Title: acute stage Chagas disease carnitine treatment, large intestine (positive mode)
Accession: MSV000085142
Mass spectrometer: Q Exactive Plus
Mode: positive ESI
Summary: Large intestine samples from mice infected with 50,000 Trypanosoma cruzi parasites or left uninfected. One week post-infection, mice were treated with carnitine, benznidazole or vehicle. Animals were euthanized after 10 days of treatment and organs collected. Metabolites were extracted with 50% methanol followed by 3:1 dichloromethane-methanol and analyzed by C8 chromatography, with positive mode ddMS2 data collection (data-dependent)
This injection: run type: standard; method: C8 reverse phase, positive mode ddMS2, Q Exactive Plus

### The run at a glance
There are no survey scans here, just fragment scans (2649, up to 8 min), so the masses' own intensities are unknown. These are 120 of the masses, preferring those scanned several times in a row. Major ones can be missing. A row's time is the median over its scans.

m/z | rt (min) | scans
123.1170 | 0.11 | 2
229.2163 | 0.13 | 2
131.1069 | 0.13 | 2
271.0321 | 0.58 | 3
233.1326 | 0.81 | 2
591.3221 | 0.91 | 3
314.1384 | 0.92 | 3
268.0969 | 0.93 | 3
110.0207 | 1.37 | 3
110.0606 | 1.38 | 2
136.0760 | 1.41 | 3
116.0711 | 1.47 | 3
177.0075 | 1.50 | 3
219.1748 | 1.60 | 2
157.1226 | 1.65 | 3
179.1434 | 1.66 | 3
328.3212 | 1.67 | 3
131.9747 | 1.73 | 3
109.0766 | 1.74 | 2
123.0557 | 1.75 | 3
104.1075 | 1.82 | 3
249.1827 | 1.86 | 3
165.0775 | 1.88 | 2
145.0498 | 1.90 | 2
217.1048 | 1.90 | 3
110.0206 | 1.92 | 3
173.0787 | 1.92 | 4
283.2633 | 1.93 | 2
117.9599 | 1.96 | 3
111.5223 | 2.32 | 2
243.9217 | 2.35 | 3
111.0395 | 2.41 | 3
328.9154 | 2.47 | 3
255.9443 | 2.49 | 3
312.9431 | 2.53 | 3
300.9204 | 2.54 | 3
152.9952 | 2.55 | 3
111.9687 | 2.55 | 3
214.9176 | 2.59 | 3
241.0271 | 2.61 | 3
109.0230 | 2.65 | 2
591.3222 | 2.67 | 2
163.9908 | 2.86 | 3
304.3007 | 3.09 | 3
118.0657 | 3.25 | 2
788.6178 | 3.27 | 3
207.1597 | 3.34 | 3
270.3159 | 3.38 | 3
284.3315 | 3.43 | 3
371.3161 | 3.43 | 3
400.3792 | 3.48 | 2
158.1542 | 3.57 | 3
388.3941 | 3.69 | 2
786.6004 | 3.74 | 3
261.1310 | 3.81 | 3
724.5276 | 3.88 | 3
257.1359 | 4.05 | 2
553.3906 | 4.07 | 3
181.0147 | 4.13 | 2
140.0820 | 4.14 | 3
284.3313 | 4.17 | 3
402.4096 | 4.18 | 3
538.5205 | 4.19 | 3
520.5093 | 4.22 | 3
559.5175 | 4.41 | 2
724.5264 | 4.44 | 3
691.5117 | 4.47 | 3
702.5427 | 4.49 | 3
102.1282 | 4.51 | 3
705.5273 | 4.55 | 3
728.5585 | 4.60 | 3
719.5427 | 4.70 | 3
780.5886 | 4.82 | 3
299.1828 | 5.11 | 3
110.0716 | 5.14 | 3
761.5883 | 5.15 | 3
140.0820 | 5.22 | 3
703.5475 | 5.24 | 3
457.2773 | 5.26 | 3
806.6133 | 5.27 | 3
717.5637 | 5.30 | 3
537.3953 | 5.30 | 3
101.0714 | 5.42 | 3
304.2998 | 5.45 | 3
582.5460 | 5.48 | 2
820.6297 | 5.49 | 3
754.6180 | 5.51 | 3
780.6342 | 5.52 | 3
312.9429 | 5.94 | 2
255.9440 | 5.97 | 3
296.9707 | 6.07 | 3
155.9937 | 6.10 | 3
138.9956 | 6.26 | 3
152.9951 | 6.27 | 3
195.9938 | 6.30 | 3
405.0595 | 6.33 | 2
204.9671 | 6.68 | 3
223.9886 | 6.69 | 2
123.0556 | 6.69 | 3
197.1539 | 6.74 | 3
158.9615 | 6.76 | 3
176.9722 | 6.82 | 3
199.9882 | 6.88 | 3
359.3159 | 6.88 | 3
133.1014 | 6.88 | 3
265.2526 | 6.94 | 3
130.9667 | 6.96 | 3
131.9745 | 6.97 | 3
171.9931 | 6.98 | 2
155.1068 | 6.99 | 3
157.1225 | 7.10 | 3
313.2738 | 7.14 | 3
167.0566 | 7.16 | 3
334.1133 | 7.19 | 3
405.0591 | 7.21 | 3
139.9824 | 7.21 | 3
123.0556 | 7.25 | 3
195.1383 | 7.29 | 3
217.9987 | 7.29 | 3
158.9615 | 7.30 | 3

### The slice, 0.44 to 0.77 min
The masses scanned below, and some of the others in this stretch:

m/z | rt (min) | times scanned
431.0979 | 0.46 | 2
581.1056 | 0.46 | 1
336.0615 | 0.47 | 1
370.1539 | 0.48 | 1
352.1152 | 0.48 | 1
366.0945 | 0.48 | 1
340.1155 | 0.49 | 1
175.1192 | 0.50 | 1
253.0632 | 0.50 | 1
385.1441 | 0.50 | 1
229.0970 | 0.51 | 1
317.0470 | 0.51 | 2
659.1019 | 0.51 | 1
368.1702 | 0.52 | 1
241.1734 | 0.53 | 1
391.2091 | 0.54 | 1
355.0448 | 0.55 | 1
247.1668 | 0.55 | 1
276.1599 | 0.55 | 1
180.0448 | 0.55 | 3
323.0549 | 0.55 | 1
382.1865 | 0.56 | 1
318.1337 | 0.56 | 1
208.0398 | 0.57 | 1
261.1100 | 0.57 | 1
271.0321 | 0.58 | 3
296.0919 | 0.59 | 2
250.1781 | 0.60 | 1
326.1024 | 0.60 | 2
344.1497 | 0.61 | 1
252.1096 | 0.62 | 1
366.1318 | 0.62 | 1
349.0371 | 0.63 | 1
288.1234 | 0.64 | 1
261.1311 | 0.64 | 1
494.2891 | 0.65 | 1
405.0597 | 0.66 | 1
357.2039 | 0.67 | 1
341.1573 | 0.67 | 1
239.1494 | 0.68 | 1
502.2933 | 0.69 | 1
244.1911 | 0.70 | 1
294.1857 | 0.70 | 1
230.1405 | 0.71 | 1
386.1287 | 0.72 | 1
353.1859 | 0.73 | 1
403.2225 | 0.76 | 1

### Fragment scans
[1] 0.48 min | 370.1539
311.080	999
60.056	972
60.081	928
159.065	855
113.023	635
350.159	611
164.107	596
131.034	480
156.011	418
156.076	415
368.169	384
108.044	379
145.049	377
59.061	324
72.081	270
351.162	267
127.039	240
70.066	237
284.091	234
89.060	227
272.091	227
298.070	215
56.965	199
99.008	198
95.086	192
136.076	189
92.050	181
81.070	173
Losses from the precursor: C3H9N to 311.080. Fragments with one fitting formula: 156.076 C6H10N3O2+, 127.039 C6H7O3+, 113.023 C5H5O3+, 99.008 C4H3O3+, 95.086 C7H11+, 92.050 C6H6N+, 89.060 C4H9O2+, 81.070 C6H9+, 72.081 C4H10N+, 70.066 C4H8N+, 60.081 C3H10N+, 59.061 C2H7N2+. Formula: undetermined. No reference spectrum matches.

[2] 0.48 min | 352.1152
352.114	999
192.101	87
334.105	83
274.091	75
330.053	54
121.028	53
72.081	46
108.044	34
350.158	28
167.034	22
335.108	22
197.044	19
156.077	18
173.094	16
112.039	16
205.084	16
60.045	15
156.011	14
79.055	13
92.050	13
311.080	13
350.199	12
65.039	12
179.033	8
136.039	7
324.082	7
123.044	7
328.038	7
Tentative composition C18H19NNaO5+. Confidence 0.56.
Peaks:
- 60.045 = C2H6NO+
- 65.039 = C5H5+
- 72.081 = C4H10N+
- 79.055 = C6H7+
- 92.050 = C6H6N+
- 108.044 = C6H6NO+
- 112.039 = C5H6NO2+
- 121.028 = C7H5O2+
- 123.044 = C7H7O2+
- 136.039 = C7H6NO2+
- 167.034 = C8H7O4+
- 173.094 = C10H14NaO+
- 179.033 = C9H7O4+
- 192.101 = C11H14NO2+
- 197.044 = C9H9O5+
- 205.084 = C10H14NaO3+
- 334.105 = C18H17NNaO4+ (loss of H2O)
- 352.114 = precursor

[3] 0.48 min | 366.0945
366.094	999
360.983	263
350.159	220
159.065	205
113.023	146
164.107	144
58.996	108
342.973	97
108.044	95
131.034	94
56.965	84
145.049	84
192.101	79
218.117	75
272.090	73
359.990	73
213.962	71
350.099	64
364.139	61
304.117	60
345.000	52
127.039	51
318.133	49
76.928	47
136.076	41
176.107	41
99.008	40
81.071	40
Fragments with one fitting formula: 113.023 C5H5O3+, 108.044 C6H6NO+, 99.008 C4H3O3+, 81.071 C6H9+. Formula: undetermined. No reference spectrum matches.

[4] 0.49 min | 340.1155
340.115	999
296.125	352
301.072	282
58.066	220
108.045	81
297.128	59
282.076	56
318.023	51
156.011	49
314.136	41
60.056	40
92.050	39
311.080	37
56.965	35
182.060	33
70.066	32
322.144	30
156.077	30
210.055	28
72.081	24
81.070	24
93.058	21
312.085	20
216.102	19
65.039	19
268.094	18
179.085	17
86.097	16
Fragments with one fitting formula: 156.077 C6H10N3O2+, 108.045 C6H6NO+, 92.050 C6H6N+, 81.070 C6H9+, 72.081 C4H10N+, 70.066 C4H8N+, 65.039 C5H5+, 58.066 C3H8N+. Formula candidates: C15H14N7O3+, score 0.14. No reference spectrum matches.

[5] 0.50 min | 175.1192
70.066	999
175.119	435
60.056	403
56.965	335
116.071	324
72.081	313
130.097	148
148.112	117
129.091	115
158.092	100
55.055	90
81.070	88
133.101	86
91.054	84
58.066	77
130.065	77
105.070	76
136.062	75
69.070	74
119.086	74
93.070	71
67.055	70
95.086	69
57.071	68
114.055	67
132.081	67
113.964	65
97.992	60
[M+H]+ of C6H14N4O2; best candidate, uncertain: Arginine, NC(N)=NCCCC(N)C(=O)O. Confidence 0.58.
Peaks:
- 55.055 = C4H7+
- 57.071 = C4H9+
- 58.066 = C3H8N+
- 70.066 = C4H8N+
- 72.081 = C4H10N+
- 114.055 = C5H8NO2+ (loss of CH7N3)
- 116.071 = C5H10NO2+ (loss of CH5N3)
- 130.097 = C5H12N3O+ (loss of CH3NO)
- 158.092 = C6H12N3O2+ (loss of NH3)
- 175.119 = precursor
Structure candidates for C6H14N4O2 [M+H]+, most likely first:
- Arginine, NC(N)=NCCCC(N)C(=O)O 58%
- not listed 42%

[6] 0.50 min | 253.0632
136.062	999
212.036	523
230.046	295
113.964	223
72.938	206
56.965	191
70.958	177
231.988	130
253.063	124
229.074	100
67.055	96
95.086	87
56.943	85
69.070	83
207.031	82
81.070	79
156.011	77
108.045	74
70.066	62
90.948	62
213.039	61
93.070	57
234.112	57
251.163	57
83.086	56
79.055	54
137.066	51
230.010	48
Fragments with one fitting formula: 108.045 C6H6NO+, 95.086 C7H11+, 93.070 C7H9+, 83.086 C6H11+, 81.070 C6H9+, 79.055 C6H7+, 70.066 C4H8N+, 69.070 C5H9+, 67.055 C5H7+. Formula: undetermined. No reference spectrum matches.

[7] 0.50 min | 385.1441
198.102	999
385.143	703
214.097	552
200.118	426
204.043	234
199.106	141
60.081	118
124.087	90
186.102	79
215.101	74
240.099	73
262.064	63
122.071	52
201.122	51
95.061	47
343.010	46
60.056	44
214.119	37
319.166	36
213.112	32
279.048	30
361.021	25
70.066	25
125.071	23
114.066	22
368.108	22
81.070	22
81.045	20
C18H21N6O2S+; most likely C18H20N6O2S as [M+H]+. No structure assigned. Confidence 0.94. Likely class: Benzene and substituted derivatives.
Peaks:
- 60.081 = C3H10N+
- 95.061 = C5H7N2+
- 122.071 = C6H8N3+
- 124.087 = C6H10N3+
- 186.102 = C11H12N3+
- 200.118 = C12H14N3+
- 214.097 = C12H12N3O+
- 385.143 = precursor
Structure candidates for C18H20N6O2S [M+H]+, most likely first:
- Cc1cc(C)nc(Nc2ccc(S(=O)(=O)Nc3nc(C)cc(C)n3)cc2)n1 (in silico) 23%
- not listed 77%

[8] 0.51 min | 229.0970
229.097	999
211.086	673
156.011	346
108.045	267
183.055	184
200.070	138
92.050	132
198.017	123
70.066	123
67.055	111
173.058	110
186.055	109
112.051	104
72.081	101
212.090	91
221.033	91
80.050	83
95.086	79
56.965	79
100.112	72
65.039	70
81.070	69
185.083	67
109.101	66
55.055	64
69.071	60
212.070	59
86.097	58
Tentative composition C13H13N2O2+. Confidence 0.78.
Peaks:
- 55.055 = C4H7+
- 65.039 = C5H5+
- 67.055 = C5H7+
- 69.071 = C5H9+
- 70.066 = C4H8N+
- 80.050 = C5H6N+
- 81.070 = C6H9+
- 92.050 = C6H6N+
- 108.045 = C6H6NO+
- 183.055 = C11H7N2O+ (loss of C2H6O)
- 185.083 = C12H11NO+•
- 186.055 = C11H8NO2+ (loss of C2H5N)
- 200.070 = C12H10NO2+ (loss of CH3N)
- 211.086 = C13H11N2O+ (loss of H2O)
- 229.097 = precursor

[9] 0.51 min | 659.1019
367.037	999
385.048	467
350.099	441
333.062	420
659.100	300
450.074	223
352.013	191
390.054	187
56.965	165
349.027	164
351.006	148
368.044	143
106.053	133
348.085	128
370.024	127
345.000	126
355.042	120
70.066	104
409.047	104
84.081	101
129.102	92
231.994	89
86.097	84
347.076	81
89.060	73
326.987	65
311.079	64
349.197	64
Fragments with one fitting formula: 129.102 C6H13N2O+, 89.060 C4H9O2+, 86.097 C5H12N+, 84.081 C5H10N+, 70.066 C4H8N+. Formula: undetermined. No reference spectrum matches.

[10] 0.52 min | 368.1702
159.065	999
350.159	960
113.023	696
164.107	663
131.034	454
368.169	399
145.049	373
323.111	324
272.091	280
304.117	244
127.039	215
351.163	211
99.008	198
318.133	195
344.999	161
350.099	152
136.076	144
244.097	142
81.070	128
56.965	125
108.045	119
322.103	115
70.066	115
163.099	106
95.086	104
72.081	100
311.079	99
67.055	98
Tentative composition C18H26NO7+. Confidence 0.87.
Peaks:
- 67.055 = C5H7+
- 70.066 = C4H8N+
- 72.081 = C4H10N+
- 81.070 = C6H9+
- 95.086 = C7H11+
- 99.008 = C4H3O3+
- 108.045 = C6H6NO+
- 113.023 = C5H5O3+
- 127.039 = C6H7O3+
- 131.034 = C5H7O4+
- 136.076 = C8H10NO+
- 145.049 = C6H9O4+
- 159.065 = C7H11O4+
- 163.099 = C10H13NO+•
- 164.107 = C10H14NO+
- 272.091 = C15H14NO4+
- 304.117 = C16H18NO5+
- 318.133 = C17H20NO5+
- 350.159 = C18H24NO6+ (loss of H2O)
- 368.169 = precursor

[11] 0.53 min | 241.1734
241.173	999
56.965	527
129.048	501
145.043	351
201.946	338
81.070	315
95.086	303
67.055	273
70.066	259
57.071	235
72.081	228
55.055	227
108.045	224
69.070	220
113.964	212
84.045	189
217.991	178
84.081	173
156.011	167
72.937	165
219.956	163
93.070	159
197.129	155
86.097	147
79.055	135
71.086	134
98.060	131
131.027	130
Fragments with one fitting formula: 95.086 C7H11+, 93.070 C7H9+, 86.097 C5H12N+, 84.081 C5H10N+, 81.070 C6H9+, 79.055 C6H7+, 72.081 C4H10N+, 71.086 C5H11+, 70.066 C4H8N+, 69.070 C5H9+, 67.055 C5H7+, 57.071 C4H9+, 55.055 C4H7+. Formula: undetermined. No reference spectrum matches.

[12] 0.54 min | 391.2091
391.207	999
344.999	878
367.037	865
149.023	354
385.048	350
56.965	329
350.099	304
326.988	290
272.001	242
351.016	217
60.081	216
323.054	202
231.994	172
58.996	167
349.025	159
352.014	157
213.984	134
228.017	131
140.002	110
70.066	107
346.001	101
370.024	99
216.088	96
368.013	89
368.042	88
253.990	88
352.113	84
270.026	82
Fragments with one fitting formula: 70.066 C4H8N+, 60.081 C3H10N+. Formula: undetermined. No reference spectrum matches.

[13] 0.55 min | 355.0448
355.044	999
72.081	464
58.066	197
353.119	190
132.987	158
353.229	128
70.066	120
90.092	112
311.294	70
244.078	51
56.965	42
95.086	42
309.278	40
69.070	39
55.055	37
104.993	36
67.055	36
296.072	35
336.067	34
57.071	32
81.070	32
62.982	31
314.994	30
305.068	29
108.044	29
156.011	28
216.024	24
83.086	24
Fragments with one fitting formula: 95.086 C7H11+, 90.092 C4H12NO+, 83.086 C6H11+, 81.070 C6H9+, 72.081 C4H10N+, 70.066 C4H8N+, 69.070 C5H9+, 67.055 C5H7+, 58.066 C3H8N+, 57.071 C4H9+, 55.055 C4H7+. Formula: undetermined. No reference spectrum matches.

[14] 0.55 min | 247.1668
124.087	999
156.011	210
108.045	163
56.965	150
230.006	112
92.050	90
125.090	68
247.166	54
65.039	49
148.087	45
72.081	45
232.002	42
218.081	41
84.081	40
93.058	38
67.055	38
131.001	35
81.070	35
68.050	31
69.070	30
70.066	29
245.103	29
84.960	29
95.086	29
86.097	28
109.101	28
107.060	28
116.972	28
Tentative composition C12H19N6+. Confidence 0.86.
Peaks:
- 65.039 = C5H5+
- 72.081 = C4H10N+
- 84.081 = C5H10N+
- 92.050 = C6H6N+
- 124.087 = C6H10N3+
- 148.087 = C8H10N3+ (loss of C4H9N3)
- 247.166 = precursor

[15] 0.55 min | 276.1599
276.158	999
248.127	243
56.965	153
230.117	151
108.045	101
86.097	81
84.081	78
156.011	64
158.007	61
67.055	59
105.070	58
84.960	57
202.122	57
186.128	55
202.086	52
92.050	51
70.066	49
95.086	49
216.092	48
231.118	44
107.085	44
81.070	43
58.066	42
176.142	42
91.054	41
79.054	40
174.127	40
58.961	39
Fragments with one fitting formula: 108.045 C6H6NO+, 107.085 C8H11+, 105.070 C8H9+, 95.086 C7H11+, 92.050 C6H6N+, 91.054 C7H7+, 86.097 C5H12N+, 84.081 C5H10N+, 81.070 C6H9+, 79.054 C6H7+, 70.066 C4H8N+, 67.055 C5H7+, 58.066 C3H8N+. Formula: undetermined. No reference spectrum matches.

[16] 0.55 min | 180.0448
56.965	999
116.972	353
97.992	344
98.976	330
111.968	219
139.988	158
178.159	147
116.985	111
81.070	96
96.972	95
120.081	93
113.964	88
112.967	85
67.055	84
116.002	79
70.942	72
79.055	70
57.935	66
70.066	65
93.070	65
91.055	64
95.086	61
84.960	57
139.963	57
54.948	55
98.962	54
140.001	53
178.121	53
Formula: undetermined. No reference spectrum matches.

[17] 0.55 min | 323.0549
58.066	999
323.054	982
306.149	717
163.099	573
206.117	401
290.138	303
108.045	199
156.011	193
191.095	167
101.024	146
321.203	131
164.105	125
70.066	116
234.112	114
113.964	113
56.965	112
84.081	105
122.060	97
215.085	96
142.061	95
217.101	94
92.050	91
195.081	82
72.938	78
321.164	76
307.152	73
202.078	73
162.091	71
Fragments with one fitting formula: 142.061 C5H8N3O2+, 108.045 C6H6NO+, 101.024 C4H5O3+, 92.050 C6H6N+, 84.081 C5H10N+, 70.066 C4H8N+, 58.066 C3H8N+. Formula: undetermined. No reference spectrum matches.

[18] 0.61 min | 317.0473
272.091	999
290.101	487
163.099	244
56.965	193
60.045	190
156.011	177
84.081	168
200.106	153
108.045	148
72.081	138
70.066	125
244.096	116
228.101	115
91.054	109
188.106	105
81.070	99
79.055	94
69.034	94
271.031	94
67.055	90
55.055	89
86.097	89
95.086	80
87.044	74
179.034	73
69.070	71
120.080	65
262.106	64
Fragments with one fitting formula: 108.045 C6H6NO+, 95.086 C7H11+, 91.054 C7H7+, 87.044 C4H7O2+, 86.097 C5H12N+, 84.081 C5H10N+, 81.070 C6H9+, 79.055 C6H7+, 72.081 C4H10N+, 70.066 C4H8N+, 69.070 C5H9+, 69.034 C4H5O+, 67.055 C5H7+, 60.045 C2H6NO+, 55.055 C4H7+. Formula: undetermined. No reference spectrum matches.

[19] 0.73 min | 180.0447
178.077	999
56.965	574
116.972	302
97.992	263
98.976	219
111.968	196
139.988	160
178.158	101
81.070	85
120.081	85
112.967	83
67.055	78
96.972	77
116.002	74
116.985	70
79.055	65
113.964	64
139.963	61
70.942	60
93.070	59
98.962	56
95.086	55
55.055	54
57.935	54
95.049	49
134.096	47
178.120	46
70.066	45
Fragments with one fitting formula: 55.055 C4H7+. Formula: undetermined. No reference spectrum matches.

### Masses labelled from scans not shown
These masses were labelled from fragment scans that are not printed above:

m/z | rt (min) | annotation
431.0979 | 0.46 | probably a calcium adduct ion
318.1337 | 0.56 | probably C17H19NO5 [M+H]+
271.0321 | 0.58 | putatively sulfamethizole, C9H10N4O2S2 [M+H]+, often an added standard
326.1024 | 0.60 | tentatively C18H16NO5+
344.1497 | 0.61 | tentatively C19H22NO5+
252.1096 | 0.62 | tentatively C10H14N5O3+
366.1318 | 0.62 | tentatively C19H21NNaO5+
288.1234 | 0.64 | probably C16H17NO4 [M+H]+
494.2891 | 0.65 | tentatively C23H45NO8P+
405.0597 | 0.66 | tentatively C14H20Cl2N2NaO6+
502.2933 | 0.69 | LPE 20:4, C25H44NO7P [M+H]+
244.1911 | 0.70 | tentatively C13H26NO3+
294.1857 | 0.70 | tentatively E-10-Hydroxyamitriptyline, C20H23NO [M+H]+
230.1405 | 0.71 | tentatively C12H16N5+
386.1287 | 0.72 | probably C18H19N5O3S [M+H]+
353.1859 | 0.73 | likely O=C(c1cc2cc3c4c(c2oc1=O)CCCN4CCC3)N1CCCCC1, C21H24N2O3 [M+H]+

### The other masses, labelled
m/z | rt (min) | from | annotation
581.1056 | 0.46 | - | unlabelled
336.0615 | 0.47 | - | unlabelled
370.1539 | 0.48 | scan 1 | unlabelled
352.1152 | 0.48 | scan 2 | tentatively C18H19NNaO5+
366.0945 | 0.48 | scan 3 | unlabelled
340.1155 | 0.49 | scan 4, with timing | probably [M+Na]+ of the molecule that gives 318.1337 (C17H19NO5)
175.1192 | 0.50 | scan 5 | tentatively Arginine, C6H14N4O2 [M+H]+
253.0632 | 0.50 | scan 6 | unlabelled
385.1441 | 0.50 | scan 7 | probably C18H20N6O2S [M+H]+
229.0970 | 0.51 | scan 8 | tentatively C13H13N2O2+
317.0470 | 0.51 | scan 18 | unlabelled
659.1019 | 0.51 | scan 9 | unlabelled
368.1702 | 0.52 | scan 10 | tentatively C18H26NO7+
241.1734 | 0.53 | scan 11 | unlabelled
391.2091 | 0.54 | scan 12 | unlabelled
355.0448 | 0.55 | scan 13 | unlabelled
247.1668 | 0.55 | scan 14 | tentatively C12H19N6+
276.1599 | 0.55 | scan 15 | unlabelled
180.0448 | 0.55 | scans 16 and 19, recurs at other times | unlabelled (perhaps background, or a peak's tail)
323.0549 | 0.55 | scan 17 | unlabelled
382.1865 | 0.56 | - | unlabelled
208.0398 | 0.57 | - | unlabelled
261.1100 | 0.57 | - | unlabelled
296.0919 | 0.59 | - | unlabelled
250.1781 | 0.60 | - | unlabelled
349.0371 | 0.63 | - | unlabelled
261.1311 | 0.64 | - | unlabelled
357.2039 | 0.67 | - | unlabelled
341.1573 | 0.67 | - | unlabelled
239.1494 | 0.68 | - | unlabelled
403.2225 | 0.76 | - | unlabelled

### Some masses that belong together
- At 0.56 min, 2 masses probably come from one molecule, C17H19NO5: 318.1337 [M+H]+ and 340.1155 [M+Na]+.